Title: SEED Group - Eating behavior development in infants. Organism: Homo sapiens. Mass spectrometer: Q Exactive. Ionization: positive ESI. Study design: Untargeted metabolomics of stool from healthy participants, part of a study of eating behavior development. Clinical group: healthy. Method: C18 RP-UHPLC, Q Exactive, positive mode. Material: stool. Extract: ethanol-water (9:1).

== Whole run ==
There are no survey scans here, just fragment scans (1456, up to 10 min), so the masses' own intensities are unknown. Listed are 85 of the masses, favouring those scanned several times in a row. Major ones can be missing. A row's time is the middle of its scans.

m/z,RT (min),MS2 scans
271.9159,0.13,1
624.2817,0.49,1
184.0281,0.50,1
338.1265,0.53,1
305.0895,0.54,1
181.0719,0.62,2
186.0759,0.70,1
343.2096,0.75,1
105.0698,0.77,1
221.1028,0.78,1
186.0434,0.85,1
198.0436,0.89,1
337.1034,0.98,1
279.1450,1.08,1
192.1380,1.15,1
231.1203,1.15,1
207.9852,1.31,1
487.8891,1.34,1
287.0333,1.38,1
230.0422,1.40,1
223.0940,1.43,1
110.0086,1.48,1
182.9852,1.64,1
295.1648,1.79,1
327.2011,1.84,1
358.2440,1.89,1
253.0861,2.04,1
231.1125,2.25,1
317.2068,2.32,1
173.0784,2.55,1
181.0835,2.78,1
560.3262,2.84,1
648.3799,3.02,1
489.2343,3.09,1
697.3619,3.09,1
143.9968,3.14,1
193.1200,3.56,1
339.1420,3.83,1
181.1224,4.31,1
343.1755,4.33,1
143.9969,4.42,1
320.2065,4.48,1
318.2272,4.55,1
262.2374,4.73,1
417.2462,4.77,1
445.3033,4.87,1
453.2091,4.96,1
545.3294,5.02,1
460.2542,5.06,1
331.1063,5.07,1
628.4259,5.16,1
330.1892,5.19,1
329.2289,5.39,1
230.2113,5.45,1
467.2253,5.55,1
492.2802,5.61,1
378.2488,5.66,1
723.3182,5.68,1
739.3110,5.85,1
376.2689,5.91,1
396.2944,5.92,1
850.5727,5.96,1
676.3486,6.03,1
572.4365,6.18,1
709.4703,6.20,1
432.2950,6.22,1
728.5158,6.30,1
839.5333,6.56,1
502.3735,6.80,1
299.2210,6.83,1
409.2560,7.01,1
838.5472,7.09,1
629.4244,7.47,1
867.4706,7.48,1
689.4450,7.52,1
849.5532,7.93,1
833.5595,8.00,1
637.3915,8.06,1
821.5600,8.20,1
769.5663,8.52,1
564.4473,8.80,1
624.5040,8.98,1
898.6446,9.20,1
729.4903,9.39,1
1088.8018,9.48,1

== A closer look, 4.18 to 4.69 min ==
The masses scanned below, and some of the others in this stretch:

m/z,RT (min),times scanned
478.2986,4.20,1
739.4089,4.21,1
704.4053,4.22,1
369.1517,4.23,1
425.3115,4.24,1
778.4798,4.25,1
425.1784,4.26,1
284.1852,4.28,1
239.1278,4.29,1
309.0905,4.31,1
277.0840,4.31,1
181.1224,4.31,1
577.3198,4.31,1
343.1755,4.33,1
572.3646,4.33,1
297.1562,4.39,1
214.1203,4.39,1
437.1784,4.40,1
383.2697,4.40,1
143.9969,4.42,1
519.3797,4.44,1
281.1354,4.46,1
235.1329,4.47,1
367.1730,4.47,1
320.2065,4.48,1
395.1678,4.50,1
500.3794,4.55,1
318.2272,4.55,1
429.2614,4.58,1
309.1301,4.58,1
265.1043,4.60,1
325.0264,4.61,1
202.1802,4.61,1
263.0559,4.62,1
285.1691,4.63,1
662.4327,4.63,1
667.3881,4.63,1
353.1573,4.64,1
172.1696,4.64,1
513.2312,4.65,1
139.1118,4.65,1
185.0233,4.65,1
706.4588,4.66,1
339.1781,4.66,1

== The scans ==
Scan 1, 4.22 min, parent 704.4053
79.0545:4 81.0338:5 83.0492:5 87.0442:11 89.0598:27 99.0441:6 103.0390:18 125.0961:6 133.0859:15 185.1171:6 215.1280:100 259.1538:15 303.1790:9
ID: Ion C31H62NO16+, likely [M+NH4]+ of C31H58O16; structure open. Likely class: Carboxylic acids and derivatives.
Candidates for C31H58O16 [M+NH4]+, with the chance of each:
- O=C(O)CCCCCCCC(=O)OCCOCCOCCOCCOCCOCCOCCOCCOCCOCCOCC(=O)O (in silico), p=0.22
- other, p=0.78
Peaks:
- 79.0545 C6H7+
- 81.0338 C5H5O+
- 83.0492 C5H7O+
- 87.0442 C4H7O2+
- 89.0598 C4H9O2+
- 99.0441 C5H7O2+
- 103.0390 C4H7O3+
- 125.0961 C8H13O+
- 185.1171 C10H17O3+
- 215.1280 C11H19O4+
- 259.1538 C13H23O5+
- 303.1790 C15H27O6+

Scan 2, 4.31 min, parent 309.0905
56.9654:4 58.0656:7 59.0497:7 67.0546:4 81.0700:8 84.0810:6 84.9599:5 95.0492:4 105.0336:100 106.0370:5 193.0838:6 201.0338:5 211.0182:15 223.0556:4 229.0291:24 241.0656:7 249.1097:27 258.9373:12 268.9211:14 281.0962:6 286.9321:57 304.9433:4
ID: Small ions: 84.0810 C5H10N+, 81.0700 C6H9+, 59.0497 C3H7O+, 58.0656 C3H8N+.

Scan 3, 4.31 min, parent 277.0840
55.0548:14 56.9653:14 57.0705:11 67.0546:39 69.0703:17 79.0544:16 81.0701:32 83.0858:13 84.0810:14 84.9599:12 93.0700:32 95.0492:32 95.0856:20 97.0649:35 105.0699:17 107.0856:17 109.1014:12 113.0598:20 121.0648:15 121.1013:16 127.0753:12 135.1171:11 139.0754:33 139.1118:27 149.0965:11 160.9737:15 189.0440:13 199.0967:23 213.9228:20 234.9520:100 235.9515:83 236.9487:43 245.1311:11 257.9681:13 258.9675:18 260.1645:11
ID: Small ions: 149.0965 C10H13O+, 139.1118 C9H15O+, 135.1171 C10H15+, 127.0753 C7H11O2+, 121.1013 C9H13+, 121.0648 C8H9O+, 113.0598 C6H9O2+, 109.1014 C8H13+, 107.0856 C8H11+, 105.0699 C8H9+, 97.0649 C6H9O+, 95.0856 C7H11+, 95.0492 C6H7O+, 93.0700 C7H9+, 84.0810 C5H10N+, 83.0858 C6H11+, 81.0701 C6H9+, 79.0544 C6H7+, 69.0703 C5H9+, 67.0546 C5H7+, 57.0705 C4H9+, 55.0548 C4H7+.

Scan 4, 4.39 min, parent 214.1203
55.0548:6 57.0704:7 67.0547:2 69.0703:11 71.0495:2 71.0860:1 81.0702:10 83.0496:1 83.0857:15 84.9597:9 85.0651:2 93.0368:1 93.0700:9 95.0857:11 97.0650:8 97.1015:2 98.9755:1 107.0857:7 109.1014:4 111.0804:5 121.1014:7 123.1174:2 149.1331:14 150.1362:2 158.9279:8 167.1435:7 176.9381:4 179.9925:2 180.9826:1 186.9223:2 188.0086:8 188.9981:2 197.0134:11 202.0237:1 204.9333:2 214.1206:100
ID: [M+Na]+ of C12H17NO; best candidate, uncertain: DEET, CCN(CC)C(=O)c1cccc(C)c1. This ion alone may not settle the call.
Peaks:
- 55.0548 C4H7+
- 57.0704 C4H9+
- 67.0547 C5H7+
- 69.0703 C5H9+
- 71.0495 C4H7O+
- 71.0860 C5H11+
- 81.0702 C6H9+
- 83.0496 C5H7O+
- 83.0857 C6H11+
- 85.0651 C5H9O+
- 93.0700 C7H9+
- 95.0857 C7H11+
- 97.0650 C6H9O+
- 97.1015 C7H13+
- 107.0857 C8H11+
- 109.1014 C8H13+
- 111.0804 C7H11O+
- 121.1014 C9H13+
- 123.1174 C9H15+
- 149.1331 C11H17+
- 214.1206 precursor

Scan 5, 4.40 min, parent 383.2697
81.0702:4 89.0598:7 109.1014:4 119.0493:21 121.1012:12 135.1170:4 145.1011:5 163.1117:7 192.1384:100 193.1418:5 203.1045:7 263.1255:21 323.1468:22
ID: Comes out with scan 4, and together they fit one molecule, C12H17NO, as [M+Na]+ there and [2M+H]+ here. So this ion is probably C24H35N2O2+.
Peaks:
- 81.0702 C6H9+
- 109.1014 C8H13+
- 119.0493 C8H7O+
- 121.1012 C9H13+
- 135.1170 C10H15+
- 145.1011 C11H13+
- 163.1117 C11H15O+
- 192.1384 C12H18NO+

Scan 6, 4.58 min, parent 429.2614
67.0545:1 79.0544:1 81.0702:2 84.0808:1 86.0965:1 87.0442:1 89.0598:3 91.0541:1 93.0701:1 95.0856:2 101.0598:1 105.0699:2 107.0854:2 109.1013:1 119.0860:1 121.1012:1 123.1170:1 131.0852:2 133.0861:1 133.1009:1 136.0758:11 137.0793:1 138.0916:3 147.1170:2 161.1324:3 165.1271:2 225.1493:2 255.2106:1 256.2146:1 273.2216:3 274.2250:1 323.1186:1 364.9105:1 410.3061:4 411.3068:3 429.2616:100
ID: Small ions: 161.1324 C12H17+, 147.1170 C11H15+, 138.0916 C8H12NO+, 136.0758 C8H10NO+, 131.0852 C10H11+, 123.1170 C9H15+, 121.1012 C9H13+, 119.0860 C9H11+, 109.1013 C8H13+, 107.0854 C8H11+, 105.0699 C8H9+, 101.0598 C5H9O2+, 95.0856 C7H11+, 93.0701 C7H9+, 91.0541 C7H7+, 89.0598 C4H9O2+, 87.0442 C4H7O2+, 86.0965 C5H12N+, 84.0808 C5H10N+, 81.0702 C6H9+, 79.0544 C6H7+. Commonly read as 136.0758 (tyrosine immonium), 89.0598 (polyethylene glycol unit), though other structures fit.

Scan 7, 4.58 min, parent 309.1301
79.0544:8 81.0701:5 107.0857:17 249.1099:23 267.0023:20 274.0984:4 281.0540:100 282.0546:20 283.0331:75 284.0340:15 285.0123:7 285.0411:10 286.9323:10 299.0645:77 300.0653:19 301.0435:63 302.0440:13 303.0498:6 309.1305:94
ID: Neutral losses: C2H4O2 to 249.1099. Small ions: 107.0857 C8H11+, 81.0701 C6H9+, 79.0544 C6H7+.

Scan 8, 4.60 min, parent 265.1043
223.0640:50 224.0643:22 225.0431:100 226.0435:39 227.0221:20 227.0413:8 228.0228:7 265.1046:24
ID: Likely siloxane background ion.

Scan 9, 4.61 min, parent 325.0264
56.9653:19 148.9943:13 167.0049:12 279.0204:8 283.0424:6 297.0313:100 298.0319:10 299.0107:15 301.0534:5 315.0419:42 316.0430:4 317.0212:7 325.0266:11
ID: Probably not a sample metabolite as such: calcium adduct ion, CaC9H17O8S+.

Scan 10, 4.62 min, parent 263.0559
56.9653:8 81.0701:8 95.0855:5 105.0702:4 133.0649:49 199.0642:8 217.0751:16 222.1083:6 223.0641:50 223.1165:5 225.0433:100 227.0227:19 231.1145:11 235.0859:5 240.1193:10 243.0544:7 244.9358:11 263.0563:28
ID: Unknown.

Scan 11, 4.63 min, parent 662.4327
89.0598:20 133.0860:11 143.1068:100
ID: Likely CCCCCC(=O)OCCOCCOCCOCCOCCOCCOCCOCCOCCOCCOCCOCCO (C30H60O14, [M+NH4]+). Likely class: Fatty Acyls.
Candidates for C30H60O14 [M+NH4]+, with the chance of each:
- CCCCCC(=O)OCCOCCOCCOCCOCCOCCOCCOCCOCCOCCOCCOCCO, p=0.74
- other, p=0.26
Peaks:
- 89.0598 C4H9O2+ (piece *CCOCCO)
- 143.1068 C8H15O2+ (piece *CCOC(=O)CCCCC)

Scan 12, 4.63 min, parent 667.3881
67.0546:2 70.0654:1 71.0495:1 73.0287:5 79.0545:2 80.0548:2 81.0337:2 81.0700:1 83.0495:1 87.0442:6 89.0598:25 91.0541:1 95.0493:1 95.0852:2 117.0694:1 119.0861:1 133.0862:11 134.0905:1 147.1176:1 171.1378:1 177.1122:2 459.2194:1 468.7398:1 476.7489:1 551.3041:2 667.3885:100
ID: Elutes with scan 11, and the two masses fit one molecule, C30H60O14, as [M+NH4]+ there and [M+Na]+ here. [M+Na]+ of C30H60O14; best candidate, uncertain: CCCCCC(=O)OCCOCCOCCOCCOCCOCCOCCOCCOCCOCCOCCOCCO. This ion alone may not settle the call.
Peaks:
- 67.0546 C5H7+
- 71.0495 C4H7O+
- 73.0287 C3H5O2+
- 79.0545 C6H7+
- 81.0337 C5H5O+
- 81.0700 C6H9+
- 83.0495 C5H7O+
- 87.0442 C4H7O2+
- 89.0598 C4H9O2+
- 91.0541 C7H7+
- 95.0493 C6H7O+
- 95.0852 C7H11+
- 117.0694 C9H9+
- 119.0861 C9H11+
- 147.1176 C11H15+
- 171.1378 C10H19O2+
- 177.1122 C8H17O4+
- 551.3041 C24H48NaO12+
- 667.3885 precursor

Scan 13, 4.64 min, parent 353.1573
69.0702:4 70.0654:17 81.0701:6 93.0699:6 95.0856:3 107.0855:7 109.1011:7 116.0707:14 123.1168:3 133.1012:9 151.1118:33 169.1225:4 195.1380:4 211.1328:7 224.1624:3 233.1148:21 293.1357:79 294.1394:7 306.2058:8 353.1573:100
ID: Neutral losses: C2H4O2 to 293.1357. Small ions: 151.1118 C10H15O+, 116.0707 C5H10NO2+, 109.1011 C8H13+, 107.0855 C8H11+, 93.0699 C7H9+, 81.0701 C6H9+, 70.0654 C4H8N+. Commonly read as 70.0654 (proline immonium), though other structures fit.

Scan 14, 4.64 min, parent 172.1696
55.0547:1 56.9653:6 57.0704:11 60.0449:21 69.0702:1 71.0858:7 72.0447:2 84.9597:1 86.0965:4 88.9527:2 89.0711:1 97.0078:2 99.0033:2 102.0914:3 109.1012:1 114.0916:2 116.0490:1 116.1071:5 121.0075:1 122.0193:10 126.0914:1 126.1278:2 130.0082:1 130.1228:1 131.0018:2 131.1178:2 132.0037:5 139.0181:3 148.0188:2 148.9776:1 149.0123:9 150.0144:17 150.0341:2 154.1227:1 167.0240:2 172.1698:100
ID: Ion C10H22NO+, likely [M+H]+ of C10H21NO; structure open.

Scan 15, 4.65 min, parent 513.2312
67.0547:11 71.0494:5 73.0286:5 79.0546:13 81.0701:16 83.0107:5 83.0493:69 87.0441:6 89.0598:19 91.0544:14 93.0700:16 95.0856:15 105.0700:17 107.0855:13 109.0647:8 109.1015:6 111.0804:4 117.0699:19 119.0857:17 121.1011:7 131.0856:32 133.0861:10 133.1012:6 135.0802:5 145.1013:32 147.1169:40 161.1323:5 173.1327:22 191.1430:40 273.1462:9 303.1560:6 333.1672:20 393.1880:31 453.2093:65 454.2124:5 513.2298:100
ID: Ion C23H38NaO11+, likely [M+Na]+ of C23H38O11; structure open. This ion alone may not settle the call.
Peaks:
- 67.0547 C5H7+
- 71.0494 C4H7O+
- 73.0286 C3H5O2+
- 79.0546 C6H7+
- 81.0701 C6H9+
- 83.0107 C2H4NaO2+
- 83.0493 C5H7O+
- 87.0441 C4H7O2+
- 89.0598 C4H9O2+
- 91.0544 C7H7+
- 93.0700 C7H9+
- 95.0856 C7H11+
- 105.0700 C8H9+
- 107.0855 C8H11+
- 109.0647 C7H9O+
- 109.1015 C8H13+
- 111.0804 C7H11O+
- 117.0699 C9H9+
- 119.0857 C9H11+
- 121.1011 C9H13+
- 131.0856 C10H11+
- 135.0802 C9H11O+
- 145.1013 C11H13+
- 147.1169 C11H15+
- 161.1323 C12H17+
- 173.1327 C13H17+
- 191.1430 C13H19O+
- 273.1462 C15H22NaO3+
- 303.1560 C16H24NaO4+
- 333.1672 C17H26NaO5+
- 393.1880 C19H30NaO7+
- 453.2093 C21H34NaO9+
- 513.2298 precursor

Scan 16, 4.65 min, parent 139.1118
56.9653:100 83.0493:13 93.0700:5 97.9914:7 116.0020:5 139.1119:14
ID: Composition C9H15O+; not identified further. Some main peaks are unassigned, so the spectrum may be mixed.

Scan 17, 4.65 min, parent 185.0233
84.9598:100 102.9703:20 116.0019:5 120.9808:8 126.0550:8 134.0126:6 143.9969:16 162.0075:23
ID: Probably not a sample metabolite as such: calcium adduct ion, CaC5H9N2O3+.

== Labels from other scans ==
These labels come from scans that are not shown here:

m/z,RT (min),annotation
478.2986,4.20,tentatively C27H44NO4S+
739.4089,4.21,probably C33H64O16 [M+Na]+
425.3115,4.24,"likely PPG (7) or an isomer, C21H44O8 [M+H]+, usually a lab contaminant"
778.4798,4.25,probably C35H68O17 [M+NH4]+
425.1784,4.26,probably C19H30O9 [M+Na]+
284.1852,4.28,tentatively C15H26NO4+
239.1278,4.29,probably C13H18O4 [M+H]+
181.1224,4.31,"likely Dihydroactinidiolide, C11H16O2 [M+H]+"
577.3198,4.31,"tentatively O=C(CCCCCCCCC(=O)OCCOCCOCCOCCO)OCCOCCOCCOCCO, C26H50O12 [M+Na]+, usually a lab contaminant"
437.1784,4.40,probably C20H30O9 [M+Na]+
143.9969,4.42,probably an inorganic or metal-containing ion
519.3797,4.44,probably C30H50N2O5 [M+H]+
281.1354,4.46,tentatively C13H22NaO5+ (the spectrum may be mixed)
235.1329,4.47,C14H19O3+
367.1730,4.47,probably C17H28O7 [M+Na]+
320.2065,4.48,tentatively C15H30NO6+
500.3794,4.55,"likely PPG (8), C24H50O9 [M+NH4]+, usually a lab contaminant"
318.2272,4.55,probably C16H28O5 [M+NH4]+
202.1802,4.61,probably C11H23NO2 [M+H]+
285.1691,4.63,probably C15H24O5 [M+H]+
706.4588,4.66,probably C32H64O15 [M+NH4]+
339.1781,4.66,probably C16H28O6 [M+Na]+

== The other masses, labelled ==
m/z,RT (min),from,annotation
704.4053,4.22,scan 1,probably C31H58O16 [M+NH4]+
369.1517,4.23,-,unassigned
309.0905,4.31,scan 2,unassigned
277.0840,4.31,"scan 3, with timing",probably [M+K]+ of the molecule that gives 239.1278 (C13H18O4)
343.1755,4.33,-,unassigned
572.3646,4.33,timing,"probably [M+NH4]+ of the molecule that gives 577.3198 (tentatively O=C(CCCCCCCCC(=O)OCCOCCOCCOCCO)OCCOCCOCCOCCO), usually a lab contaminant"
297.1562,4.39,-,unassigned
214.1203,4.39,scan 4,"tentatively DEET, C12H17NO [M+Na]+"
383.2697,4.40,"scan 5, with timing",probably [2M+H]+ of the molecule that gives 214.1203 (tentatively DEET)
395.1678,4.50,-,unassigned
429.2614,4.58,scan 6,unassigned
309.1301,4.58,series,"probably a PEG-type polymer or detergent, in a series with steps of C2H4O"
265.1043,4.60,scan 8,"probably a siloxane background ion, in a PEG-type series, so probably a contaminant"
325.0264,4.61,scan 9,probably a calcium adduct ion
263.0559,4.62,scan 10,unassigned
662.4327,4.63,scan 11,"likely CCCCCC(=O)OCCOCCOCCOCCOCCOCCOCCOCCOCCOCCOCCOCCO, C30H60O14 [M+NH4]+, usually a lab contaminant"
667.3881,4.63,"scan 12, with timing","probably [M+Na]+ of the molecule that gives 662.4327 (C30H60O14), usually a lab contaminant"
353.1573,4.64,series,"probably a PEG-type polymer or detergent, in a series with steps of C2H4O"
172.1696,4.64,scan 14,probably C10H21NO [M+H]+
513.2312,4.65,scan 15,probably C23H38O11 [M+Na]+
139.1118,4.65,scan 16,probably C9H15O+ (the spectrum may be mixed)
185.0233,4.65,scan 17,probably a calcium adduct ion

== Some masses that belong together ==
- At 4.29 min, 2 masses probably come from one molecule, C13H18O4: 239.1278 [M+H]+ and 277.0840 [M+K]+.
- At 4.31 min, 2 masses probably come from one molecule, tentatively O=C(CCCCCCCCC(=O)OCCOCCOCCOCCO)OCCOCCOCCOCCO (C26H50O12), usually a lab contaminant: 577.3198 [M+Na]+ and 572.3646 [M+NH4]+.
- At 4.39 min, 2 masses probably come from one molecule, tentatively DEET (C12H17NO): 214.1203 [M+Na]+ and 383.2697 [2M+H]+.
- At 4.63 min, 2 masses probably come from one molecule, likely CCCCCC(=O)OCCOCCOCCOCCOCCOCCOCCOCCOCCOCCOCCOCCO (C30H60O14), usually a lab contaminant: 662.4327 [M+NH4]+ and 667.3881 [M+Na]+.